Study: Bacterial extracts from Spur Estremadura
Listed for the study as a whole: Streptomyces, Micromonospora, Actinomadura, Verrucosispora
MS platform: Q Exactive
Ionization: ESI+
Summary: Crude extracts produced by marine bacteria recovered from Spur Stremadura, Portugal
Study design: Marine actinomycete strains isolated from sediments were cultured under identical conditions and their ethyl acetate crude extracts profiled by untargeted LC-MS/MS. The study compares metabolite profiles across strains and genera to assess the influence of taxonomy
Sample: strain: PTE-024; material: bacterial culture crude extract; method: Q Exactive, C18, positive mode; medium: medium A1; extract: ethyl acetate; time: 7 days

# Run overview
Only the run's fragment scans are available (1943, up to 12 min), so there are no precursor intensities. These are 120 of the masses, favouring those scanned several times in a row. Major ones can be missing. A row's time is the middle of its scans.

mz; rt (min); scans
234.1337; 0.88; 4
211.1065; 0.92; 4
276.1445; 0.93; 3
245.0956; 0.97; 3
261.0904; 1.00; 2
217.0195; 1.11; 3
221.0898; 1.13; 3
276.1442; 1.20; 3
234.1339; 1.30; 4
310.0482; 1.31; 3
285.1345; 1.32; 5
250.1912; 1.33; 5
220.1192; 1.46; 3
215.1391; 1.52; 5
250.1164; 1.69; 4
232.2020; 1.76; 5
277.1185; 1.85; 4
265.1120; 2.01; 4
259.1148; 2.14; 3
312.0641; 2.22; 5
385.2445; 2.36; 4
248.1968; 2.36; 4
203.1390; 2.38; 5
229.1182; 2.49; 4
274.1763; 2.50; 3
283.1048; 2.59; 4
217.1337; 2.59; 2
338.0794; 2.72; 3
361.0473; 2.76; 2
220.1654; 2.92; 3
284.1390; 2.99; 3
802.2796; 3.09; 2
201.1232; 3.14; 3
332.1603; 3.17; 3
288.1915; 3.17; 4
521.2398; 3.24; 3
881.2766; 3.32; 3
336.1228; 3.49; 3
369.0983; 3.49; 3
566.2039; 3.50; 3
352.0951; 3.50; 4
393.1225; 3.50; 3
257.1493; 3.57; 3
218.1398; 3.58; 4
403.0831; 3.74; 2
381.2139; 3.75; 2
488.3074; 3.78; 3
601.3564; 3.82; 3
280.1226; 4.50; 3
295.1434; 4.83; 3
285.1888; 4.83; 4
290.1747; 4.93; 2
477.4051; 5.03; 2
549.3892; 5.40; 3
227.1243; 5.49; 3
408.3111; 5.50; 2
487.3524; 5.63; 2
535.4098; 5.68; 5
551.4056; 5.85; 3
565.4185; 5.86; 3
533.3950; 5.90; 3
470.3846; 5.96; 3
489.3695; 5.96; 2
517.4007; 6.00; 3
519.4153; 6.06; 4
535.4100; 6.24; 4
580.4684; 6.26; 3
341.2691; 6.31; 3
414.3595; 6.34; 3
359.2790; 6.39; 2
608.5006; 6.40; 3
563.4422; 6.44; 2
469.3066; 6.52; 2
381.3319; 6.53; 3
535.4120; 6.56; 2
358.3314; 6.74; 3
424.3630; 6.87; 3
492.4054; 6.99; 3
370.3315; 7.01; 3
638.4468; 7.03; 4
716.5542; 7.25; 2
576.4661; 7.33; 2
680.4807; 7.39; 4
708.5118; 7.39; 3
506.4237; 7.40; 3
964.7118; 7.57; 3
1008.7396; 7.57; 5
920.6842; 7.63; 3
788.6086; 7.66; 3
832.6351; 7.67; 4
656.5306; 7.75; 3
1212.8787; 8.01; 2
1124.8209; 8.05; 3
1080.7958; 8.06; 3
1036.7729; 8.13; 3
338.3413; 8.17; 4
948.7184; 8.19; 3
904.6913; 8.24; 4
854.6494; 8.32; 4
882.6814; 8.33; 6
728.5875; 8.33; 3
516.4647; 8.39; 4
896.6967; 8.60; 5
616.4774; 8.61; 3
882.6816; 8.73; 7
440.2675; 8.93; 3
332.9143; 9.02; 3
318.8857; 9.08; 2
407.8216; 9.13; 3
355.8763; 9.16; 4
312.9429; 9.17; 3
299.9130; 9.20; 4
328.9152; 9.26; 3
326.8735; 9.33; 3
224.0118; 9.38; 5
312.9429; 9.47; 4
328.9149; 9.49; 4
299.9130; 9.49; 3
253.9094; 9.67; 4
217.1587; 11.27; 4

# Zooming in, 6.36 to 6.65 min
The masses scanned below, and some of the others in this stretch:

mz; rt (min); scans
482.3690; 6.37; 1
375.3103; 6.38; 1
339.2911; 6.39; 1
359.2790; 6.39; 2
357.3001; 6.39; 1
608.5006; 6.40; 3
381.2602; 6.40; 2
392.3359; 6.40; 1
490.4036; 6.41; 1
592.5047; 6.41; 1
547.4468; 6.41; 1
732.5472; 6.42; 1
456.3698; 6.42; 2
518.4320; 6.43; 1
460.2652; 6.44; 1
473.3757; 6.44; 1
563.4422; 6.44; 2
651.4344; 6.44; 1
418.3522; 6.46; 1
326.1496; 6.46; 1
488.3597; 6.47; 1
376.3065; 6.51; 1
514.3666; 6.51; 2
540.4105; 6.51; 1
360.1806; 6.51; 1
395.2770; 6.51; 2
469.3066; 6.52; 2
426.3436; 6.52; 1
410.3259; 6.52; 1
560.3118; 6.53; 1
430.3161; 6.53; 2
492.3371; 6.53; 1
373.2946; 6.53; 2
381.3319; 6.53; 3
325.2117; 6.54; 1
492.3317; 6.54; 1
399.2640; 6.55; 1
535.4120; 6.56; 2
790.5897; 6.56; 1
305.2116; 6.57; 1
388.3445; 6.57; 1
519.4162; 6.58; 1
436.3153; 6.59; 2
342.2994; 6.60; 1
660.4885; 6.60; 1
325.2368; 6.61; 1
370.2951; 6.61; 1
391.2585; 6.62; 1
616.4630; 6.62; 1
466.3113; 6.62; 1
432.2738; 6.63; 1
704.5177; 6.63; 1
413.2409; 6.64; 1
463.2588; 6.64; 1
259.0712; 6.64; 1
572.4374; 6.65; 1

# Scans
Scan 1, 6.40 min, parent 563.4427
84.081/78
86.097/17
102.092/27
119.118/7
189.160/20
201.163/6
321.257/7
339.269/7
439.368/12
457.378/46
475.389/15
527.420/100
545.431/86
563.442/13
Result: The ion is C33H59N2O5+. Likely class: Steroids and steroid derivatives.
Annotated peaks:
  84.081 C5H10N+
  86.097 C5H12N+
  102.092 C5H12NO+
  119.118 C5H15N2O+
  189.160 C9H21N2O2+
  201.163 C15H21+
  457.378 C29H49N2O2+
  475.389 C29H51N2O3+
  527.420 C33H55N2O3+
  545.431 C33H57N2O4+
  563.442 precursor

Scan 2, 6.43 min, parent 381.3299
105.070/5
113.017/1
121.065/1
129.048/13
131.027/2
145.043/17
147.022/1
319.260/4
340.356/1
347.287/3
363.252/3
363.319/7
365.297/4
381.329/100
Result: Precursor loses H2O to 363.319. By mass alone: 121.065 C8H9O+, 105.070 C8H9+.

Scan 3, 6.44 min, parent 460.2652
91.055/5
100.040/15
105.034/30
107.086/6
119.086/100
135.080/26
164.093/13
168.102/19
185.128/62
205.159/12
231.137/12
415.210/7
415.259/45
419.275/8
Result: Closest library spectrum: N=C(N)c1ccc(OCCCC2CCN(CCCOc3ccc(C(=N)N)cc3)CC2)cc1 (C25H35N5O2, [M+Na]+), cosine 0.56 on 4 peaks; too weak to name it. Ranked ion formulas (unconfirmed): C21H38N3O8+, score 0.22. By mass alone: 119.086 C9H11+, 107.086 C8H11+, 100.040 C4H6NO2+, 91.055 C7H7+.

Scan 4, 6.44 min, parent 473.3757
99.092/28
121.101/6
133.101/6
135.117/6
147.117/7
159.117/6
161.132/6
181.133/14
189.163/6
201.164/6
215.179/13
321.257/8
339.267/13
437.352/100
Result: Formula only (level 4): C29H48N2O3, [M+H]+.
Annotated peaks:
  99.092 C5H11N2+
  121.101 C9H13+
  133.101 C10H13+
  135.117 C10H15+
  147.117 C11H15+
  159.117 C12H15+
  161.132 C12H17+
  181.133 C10H17N2O+
  189.163 C14H21+
  201.164 C15H21+
  215.179 C16H23+
  339.267 C24H35O+
  437.352 C29H45N2O+

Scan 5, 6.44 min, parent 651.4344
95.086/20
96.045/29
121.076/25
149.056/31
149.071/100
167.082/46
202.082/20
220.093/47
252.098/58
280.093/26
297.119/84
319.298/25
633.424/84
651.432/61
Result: Ion formula probably C34H59N4O8+.
Annotated peaks:
  95.086 C7H11+
  96.045 C5H6NO+
  121.076 C7H9N2+
  149.056 C4H9N2O4+
  149.071 C8H9N2O+
  167.082 C8H11N2O2+
  202.082 C7H12N3O4+
  220.093 C7H14N3O5+
  252.098 C11H14N3O4+
  280.093 C12H14N3O5+
  297.119 C12H17N4O5+
  319.298 C20H37N3+•
  633.424 C34H57N4O7+
  651.432 precursor

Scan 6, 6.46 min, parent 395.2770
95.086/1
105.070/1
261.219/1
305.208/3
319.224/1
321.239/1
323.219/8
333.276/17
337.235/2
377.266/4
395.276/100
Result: Ion formula probably C21H40NaO5+.
Annotated peaks:
  95.086 C7H11+
  105.070 C8H9+
  261.219 C16H30NaO+
  305.208 C17H30NaO3+
  319.224 C18H32NaO3+
  321.239 C18H34NaO3+
  323.219 C17H32NaO4+
  333.276 C20H38NaO2+
  337.235 C18H34NaO4+
  377.266 C21H38NaO4+
  395.276 precursor

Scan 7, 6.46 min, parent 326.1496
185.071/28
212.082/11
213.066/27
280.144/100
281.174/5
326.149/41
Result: Likely formula C18H19N3O3 ([M+H]+, ion C18H20N3O3+).
Annotated peaks:
  185.071 C11H9N2O+
  212.082 C12H10N3O+
  213.066 C12H9N2O2+
  280.144 C17H18N3O+
  326.149 precursor
Structure candidates for C18H19N3O3 [M+H]+, most likely first:
  CCC(C)C(NC(=O)c1cc2c(cn1)[nH]c1ccccc12)C(=O)O 5%
  CC(C)CC(NC(=O)c1nccc2c1[nH]c1ccccc12)C(=O)O (in silico) 4%
  CC(C)CC(NC(=O)c1cc2c(cn1)[nH]c1ccccc12)C(=O)O 3%
  something else 88%

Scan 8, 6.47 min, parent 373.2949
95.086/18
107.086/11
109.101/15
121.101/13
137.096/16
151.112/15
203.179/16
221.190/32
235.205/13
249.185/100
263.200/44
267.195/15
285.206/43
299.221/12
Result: Likely formula C21H40O5 ([M+H]+, ion C21H41O5+). Some main peaks are unassigned, so the spectrum may be mixed.

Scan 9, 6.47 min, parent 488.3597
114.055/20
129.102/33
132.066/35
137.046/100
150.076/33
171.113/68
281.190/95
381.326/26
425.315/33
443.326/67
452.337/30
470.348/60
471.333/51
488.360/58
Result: Ion formula probably C27H46N5O3+.
Annotated peaks:
  114.055 C5H8NO2+
  129.102 C6H13N2O+
  132.066 C5H10NO3+
  137.046 C5H5N4O+
  171.113 C8H15N2O2+
  281.190 C20H25O+
  381.326 C26H41N2+
  452.337 C27H42N5O+
  470.348 C27H44N5O2+
  471.333 C27H43N4O3+
  488.360 precursor

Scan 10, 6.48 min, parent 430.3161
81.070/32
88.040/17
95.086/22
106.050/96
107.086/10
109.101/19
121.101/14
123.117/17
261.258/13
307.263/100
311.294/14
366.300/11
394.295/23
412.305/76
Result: Likely formula C23H43NO6 ([M+H]+, ion C23H44NO6+).
Annotated peaks:
  81.070 C6H9+
  88.040 C3H6NO2+
  95.086 C7H11+
  106.050 C3H8NO3+
  107.086 C8H11+
  109.101 C8H13+
  121.101 C9H13+
  123.117 C9H15+
  261.258 C19H33+
  307.263 C20H35O2+
  311.294 C20H39O2+
  366.300 C22H40NO3+
  394.295 C23H40NO4+
  412.305 C23H42NO5+

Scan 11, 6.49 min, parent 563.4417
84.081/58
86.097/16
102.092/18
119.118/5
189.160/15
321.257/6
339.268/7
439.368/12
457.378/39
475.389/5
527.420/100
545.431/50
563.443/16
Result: The ion is C33H59N2O5+. Likely class: Steroids and steroid derivatives.
Annotated peaks:
  84.081 C5H10N+
  86.097 C5H12N+
  102.092 C5H12NO+
  119.118 C5H15N2O+
  189.160 C9H21N2O2+
  457.378 C29H49N2O2+
  475.389 C29H51N2O3+
  527.420 C33H55N2O3+
  545.431 C33H57N2O4+
  563.443 precursor

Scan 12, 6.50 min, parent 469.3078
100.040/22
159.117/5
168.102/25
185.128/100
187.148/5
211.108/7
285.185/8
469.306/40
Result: Ranked ion formulas (unconfirmed): C28H41N2O4+, score 0.09. By mass alone: 159.117 C12H15+, 100.040 C4H6NO2+.

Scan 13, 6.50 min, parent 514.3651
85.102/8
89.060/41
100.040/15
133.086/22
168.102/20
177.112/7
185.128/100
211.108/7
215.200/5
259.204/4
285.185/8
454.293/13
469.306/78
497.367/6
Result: Precursor loses C2H7N to 469.306. By mass alone: 100.040 C4H6NO2+, 89.060 C4H9O2+, 85.102 C6H13+. Possible markers: 89.060 (polyethylene glycol unit).

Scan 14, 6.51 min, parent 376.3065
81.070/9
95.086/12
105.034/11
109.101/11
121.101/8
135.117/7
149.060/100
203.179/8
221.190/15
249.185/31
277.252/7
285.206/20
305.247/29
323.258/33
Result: By mass alone: 135.117 C10H15+, 121.101 C9H13+, 109.101 C8H13+, 95.086 C7H11+, 81.070 C6H9+.

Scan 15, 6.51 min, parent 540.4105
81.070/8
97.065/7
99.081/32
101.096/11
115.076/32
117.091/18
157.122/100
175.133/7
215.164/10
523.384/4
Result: Likely formula C27H54O9 ([M+NH4]+, ion C27H58NO9+). Likely class: Organooxygen compounds.
Annotated peaks:
  81.070 C6H9+
  97.065 C6H9O+
  99.081 C6H11O+
  101.096 C6H13O+
  115.076 C6H11O2+
  117.091 C6H13O2+
  157.122 C9H17O2+
  175.133 C9H19O3+
  215.164 C12H23O3+
  523.384 C27H55O9+
Structure candidates for C27H54O9 [M+NH4]+, most likely first:
  C=CCOCC(C)OCC(C)OCC(C)OCC(C)OCC(C)OCC(C)OCC(C)OCC(C)O (in silico) 20%
  something else 80%

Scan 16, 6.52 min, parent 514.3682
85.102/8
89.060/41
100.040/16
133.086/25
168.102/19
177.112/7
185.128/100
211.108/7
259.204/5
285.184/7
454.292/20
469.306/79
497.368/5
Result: By mass alone: 100.040 C4H6NO2+, 89.060 C4H9O2+, 85.102 C6H13+. Possible markers: 89.060 (polyethylene glycol unit).

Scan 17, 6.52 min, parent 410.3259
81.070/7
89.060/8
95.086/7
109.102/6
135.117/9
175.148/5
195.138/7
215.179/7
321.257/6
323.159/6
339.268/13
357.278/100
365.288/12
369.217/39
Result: ChenoDeoxyCholic acid, CC(CCC(=O)O)C1CCC2C3C(O)CC4CC(O)CCC4(C)C3CCC12C or a close isomer (C24H40O4, [M+NH4]+). Likely class: Steroids and steroid derivatives.
Annotated peaks:
  81.070 C6H9+
  95.086 C7H11+
  109.102 C8H13+
  135.117 C10H15+
  175.148 C13H19+
  195.138 C12H19O2+
  215.179 C16H23+
  321.257 C24H33+
  339.268 C24H35O+
  357.278 C24H37O2+

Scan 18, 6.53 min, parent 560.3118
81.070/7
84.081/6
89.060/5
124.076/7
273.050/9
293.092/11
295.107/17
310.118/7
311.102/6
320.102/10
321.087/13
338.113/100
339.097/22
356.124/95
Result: By mass alone: 124.076 C7H10NO+, 89.060 C4H9O2+, 84.081 C5H10N+, 81.070 C6H9+.

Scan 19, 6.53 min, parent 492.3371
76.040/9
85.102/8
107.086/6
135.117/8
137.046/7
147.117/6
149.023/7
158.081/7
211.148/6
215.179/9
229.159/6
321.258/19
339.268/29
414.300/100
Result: By mass alone: 147.117 C11H15+, 135.117 C10H15+, 107.086 C8H11+, 85.102 C6H13+, 76.040 C2H6NO2+.

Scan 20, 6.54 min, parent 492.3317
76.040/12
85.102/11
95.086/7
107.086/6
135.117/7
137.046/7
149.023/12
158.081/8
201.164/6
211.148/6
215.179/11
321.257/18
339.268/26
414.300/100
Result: The ion is C28H46NO6+. Likely class: Steroids and steroid derivatives.
Annotated peaks:
  76.040 C2H6NO2+
  85.102 C6H13+
  95.086 C7H11+
  107.086 C8H11+
  135.117 C10H15+
  149.023 C8H5O3+
  158.081 C7H12NO3+
  201.164 C15H21+
  211.148 C16H19+
  215.179 C16H23+
  339.268 C24H35O+
  414.300 C26H40NO3+

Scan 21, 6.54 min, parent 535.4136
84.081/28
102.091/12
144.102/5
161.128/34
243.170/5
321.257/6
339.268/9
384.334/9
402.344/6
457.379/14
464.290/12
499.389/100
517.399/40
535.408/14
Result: Likely formula C31H54N2O5 ([M+H]+, ion C31H55N2O5+). Likely class: Steroids and steroid derivatives.
Annotated peaks:
  84.081 C5H10N+
  102.091 C5H12NO+
  144.102 C7H14NO2+
  161.128 C7H17N2O2+
  243.170 C12H23N2O3+
  457.379 C29H49N2O2+
  499.389 C31H51N2O3+
  517.399 C31H53N2O4+
  535.408 precursor
Structure candidates for C31H54N2O5 [M+H]+, most likely first:
  CC(=O)N(O)CCCCCNC(=O)CCC(C)C1CCC2C3CCC4CC(O)CCC4(C)C3CC(O)C12C (in silico) 19%
  something else 81%

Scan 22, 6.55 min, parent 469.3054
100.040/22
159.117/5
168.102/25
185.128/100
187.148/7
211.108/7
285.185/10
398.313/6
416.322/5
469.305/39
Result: Ranked ion formulas (unconfirmed): C28H41N2O4+, score 0.72. Top candidate: [M+H]+ of C28H40N2O4. Assuming C28H41N2O4+: peaks explained: 285.185 C19H25O2+, 211.108 C10H15N2O3+, 187.148 C14H19+, 185.128 C9H17N2O2+, 168.102 C9H14NO2+, 159.117 C12H15+, 100.040 C4H6NO2+.

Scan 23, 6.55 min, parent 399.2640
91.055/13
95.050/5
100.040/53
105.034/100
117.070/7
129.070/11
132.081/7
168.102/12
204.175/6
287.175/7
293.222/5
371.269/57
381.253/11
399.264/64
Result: The ion is C24H35N2O3+.
Annotated peaks:
  91.055 C7H7+
  95.050 C6H7O+
  100.040 C4H6NO2+
  105.034 C7H5O+
  117.070 C9H9+
  129.070 C10H9+
  132.081 C9H10N+
  168.102 C9H14NO2+
  204.175 C14H22N+
  287.175 C17H23N2O2+
  293.222 C17H29N2O2+
  371.269 C23H35N2O2+
  381.253 C24H33N2O2+
  399.264 precursor

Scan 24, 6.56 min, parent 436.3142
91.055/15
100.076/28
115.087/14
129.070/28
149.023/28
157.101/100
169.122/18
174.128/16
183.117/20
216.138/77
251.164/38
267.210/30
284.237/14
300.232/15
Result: Ion formula probably C24H42N3O4+.
Annotated peaks:
  91.055 C7H7+
  100.076 C5H10NO+
  115.087 C5H11N2O+
  129.070 C10H9+
  149.023 C8H5O3+
  157.101 C12H13+
  169.122 C10H17O2+
  174.128 C12H16N+
  183.117 C14H15+
  216.138 C14H18NO+
  251.164 C15H23O3+
  284.237 C20H30N+
  300.232 C20H30NO+

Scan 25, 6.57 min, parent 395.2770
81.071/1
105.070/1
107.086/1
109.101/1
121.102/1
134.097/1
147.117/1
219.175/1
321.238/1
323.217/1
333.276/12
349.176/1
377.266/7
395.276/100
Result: Elutes with scan 8, and the two masses fit one molecule, C21H40O5, as [M+H]+ there and [M+Na]+ here. That would make the ion C21H40NaO5+.
Annotated peaks:
  81.071 C6H9+
  105.070 C8H9+
  107.086 C8H11+
  109.101 C8H13+
  121.102 C9H13+
  147.117 C11H15+
  321.238 C18H34NaO3+
  333.276 C20H38NaO2+
  377.266 C21H38NaO4+
  395.276 precursor

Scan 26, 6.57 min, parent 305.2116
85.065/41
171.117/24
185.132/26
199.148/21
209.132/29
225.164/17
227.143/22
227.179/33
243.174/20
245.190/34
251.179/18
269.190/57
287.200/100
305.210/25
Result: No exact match. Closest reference: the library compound, CC(CCC(=O)O)C1CCC2C3CC(=O)C4CC(O)CCC4(C)C3CCC12C ([M+H-H2O]+ 373.2737), shifted by -68.0626 (-C5H8). That gives C19H29O3+. The formula is firmer than the structure.
Annotated peaks:
  171.117 C13H15+
  185.132 C14H17+
  199.148 C15H19+
  225.164 C17H21+
  227.143 C16H19O+
  227.179 C17H23+
  243.174 C17H23O+
  251.179 C19H23+
  269.190 C19H25O+
  287.200 C19H27O2+
  305.210 precursor

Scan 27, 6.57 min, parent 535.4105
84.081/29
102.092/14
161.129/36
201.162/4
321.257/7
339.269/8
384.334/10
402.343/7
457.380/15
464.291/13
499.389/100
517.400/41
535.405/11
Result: Likely formula C31H54N2O5 ([M+H]+, ion C31H55N2O5+). Likely class: Steroids and steroid derivatives.
Annotated peaks:
  84.081 C5H10N+
  102.092 C5H12NO+
  161.129 C7H17N2O2+
  457.380 C29H49N2O2+
  499.389 C31H51N2O3+
  517.400 C31H53N2O4+
  535.405 precursor
Structure candidates for C31H54N2O5 [M+H]+, most likely first:
  CC(=O)N(O)CCCCCNC(=O)CCC(C)C1CCC2C3CCC4CC(O)CCC4(C)C3CC(O)C12C (in silico) 19%
  something else 81%

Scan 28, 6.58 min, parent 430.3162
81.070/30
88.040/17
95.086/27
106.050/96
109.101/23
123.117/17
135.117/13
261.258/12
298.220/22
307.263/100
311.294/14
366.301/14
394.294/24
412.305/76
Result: Likely formula C23H43NO6 ([M+H]+, ion C23H44NO6+).
Annotated peaks:
  81.070 C6H9+
  88.040 C3H6NO2+
  95.086 C7H11+
  106.050 C3H8NO3+
  109.101 C8H13+
  123.117 C9H15+
  135.117 C10H15+
  261.258 C19H33+
  307.263 C20H35O2+
  311.294 C20H39O2+
  366.301 C22H40NO3+
  394.294 C23H40NO4+
  412.305 C23H42NO5+

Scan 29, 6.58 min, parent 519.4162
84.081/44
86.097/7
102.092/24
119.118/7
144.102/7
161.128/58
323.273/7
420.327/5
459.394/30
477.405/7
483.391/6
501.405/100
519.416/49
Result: Likely formula C31H54N2O4 ([M+H]+, ion C31H55N2O4+). Likely class: Steroids and steroid derivatives.
Annotated peaks:
  84.081 C5H10N+
  86.097 C5H12N+
  102.092 C5H12NO+
  119.118 C5H15N2O+
  144.102 C7H14NO2+
  161.128 C7H17N2O2+
  420.327 C29H42NO+
  459.394 C29H51N2O2+
  477.405 C29H53N2O3+
  501.405 C31H53N2O3+
  519.416 precursor

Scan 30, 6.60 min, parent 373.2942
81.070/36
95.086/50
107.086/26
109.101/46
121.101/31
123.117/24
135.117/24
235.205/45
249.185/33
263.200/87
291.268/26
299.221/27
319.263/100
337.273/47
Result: Likely formula C21H40O5 ([M+H]+, ion C21H41O5+).
Annotated peaks:
  81.070 C6H9+
  95.086 C7H11+
  107.086 C8H11+
  109.101 C8H13+
  121.101 C9H13+
  123.117 C9H15+
  135.117 C10H15+
  291.268 C20H35O+
  299.221 C17H31O4+
  319.263 C21H35O2+
  337.273 C21H37O3+

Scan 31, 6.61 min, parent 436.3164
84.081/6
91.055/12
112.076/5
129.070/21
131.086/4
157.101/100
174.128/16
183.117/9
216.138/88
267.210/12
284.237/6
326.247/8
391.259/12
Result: Ion formula probably C24H42N3O4+.
Annotated peaks:
  84.081 C5H10N+
  91.055 C7H7+
  112.076 C6H10NO+
  129.070 C10H9+
  131.086 C10H11+
  157.101 C12H13+
  174.128 C12H16N+
  183.117 C14H15+
  216.138 C14H18NO+
  284.237 C20H30N+
  326.247 C22H32NO+
  391.259 C22H35N2O4+

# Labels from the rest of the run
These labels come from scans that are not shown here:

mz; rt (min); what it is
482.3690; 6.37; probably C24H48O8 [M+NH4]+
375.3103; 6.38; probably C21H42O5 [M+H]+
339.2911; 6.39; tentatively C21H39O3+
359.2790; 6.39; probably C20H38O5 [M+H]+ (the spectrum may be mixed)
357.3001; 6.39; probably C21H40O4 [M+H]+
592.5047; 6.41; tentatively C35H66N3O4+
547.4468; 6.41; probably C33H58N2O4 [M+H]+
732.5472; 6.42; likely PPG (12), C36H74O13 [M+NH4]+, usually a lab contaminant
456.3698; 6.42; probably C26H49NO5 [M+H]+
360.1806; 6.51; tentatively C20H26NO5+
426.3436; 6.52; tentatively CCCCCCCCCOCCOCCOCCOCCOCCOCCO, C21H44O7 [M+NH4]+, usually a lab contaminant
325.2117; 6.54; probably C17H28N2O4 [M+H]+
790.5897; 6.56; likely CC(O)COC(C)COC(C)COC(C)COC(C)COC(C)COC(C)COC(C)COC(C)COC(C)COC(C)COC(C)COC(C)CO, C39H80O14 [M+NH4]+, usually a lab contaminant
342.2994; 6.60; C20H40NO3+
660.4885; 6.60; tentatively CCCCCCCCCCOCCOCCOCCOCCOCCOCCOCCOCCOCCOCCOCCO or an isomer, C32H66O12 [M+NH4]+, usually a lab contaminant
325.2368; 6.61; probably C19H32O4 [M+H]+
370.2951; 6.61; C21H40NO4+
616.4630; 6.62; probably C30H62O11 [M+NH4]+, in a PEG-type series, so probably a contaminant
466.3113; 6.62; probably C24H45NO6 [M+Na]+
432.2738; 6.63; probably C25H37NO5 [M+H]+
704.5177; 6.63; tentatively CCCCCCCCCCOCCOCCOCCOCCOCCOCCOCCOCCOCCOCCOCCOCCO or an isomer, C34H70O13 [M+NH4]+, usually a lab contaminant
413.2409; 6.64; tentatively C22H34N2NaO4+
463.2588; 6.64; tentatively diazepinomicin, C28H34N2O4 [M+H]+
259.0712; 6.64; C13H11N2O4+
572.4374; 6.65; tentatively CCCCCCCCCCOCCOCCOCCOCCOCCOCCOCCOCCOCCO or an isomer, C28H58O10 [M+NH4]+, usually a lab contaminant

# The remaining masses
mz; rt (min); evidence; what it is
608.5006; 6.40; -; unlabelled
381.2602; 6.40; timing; probably [M+Na]+ of the molecule that gives 359.2790 (C20H38O5)
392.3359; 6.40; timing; probably [M+NH4]+ of the molecule that gives 375.3103 (C21H42O5)
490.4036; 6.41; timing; probably [M+NH4]+ of the molecule that gives 473.3757 (C29H48N2O3)
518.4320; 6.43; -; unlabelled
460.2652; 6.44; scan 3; unlabelled
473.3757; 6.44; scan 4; probably C29H48N2O3 [M+H]+
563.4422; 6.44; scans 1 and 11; C33H59N2O5+
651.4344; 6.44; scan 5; tentatively C34H59N4O8+
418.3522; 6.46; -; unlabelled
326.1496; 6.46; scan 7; probably C18H19N3O3 [M+H]+
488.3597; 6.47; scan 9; tentatively C27H46N5O3+
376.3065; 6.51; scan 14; unlabelled
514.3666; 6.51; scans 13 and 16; unlabelled
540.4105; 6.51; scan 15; probably C27H54O9 [M+NH4]+
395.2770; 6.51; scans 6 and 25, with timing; probably [M+Na]+ of the molecule that gives 373.2946 (C21H40O5)
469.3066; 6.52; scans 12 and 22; unlabelled
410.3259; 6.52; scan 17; ChenoDeoxyCholic acid or an isomer, C24H40O4 [M+NH4]+
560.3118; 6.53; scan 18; unlabelled
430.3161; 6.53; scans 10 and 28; probably C23H43NO6 [M+H]+
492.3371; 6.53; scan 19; unlabelled
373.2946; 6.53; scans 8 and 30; probably C21H40O5 [M+H]+ (the spectrum may be mixed)
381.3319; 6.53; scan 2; unlabelled
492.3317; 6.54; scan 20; C28H46NO6+
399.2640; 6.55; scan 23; C24H35N2O3+
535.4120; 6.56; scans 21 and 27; probably C31H54N2O5 [M+H]+
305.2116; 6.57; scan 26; C19H29O3+
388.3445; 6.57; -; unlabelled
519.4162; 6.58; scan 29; probably C31H54N2O4 [M+H]+
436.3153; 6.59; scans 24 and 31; tentatively C24H42N3O4+
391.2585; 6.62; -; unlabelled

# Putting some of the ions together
- At 6.38 min, 2 masses probably come from one molecule, C21H42O5: 375.3103 [M+H]+ and 392.3359 [M+NH4]+.
- At 6.39 min, 2 masses probably come from one molecule, C20H38O5: 359.2790 [M+H]+ and 381.2602 [M+Na]+.
- At 6.44 min, 2 masses probably come from one molecule, C29H48N2O3: 473.3757 [M+H]+ and 490.4036 [M+NH4]+.
- At 6.53 min, 2 masses probably come from one molecule, C21H40O5: 373.2946 [M+H]+ and 395.2770 [M+Na]+.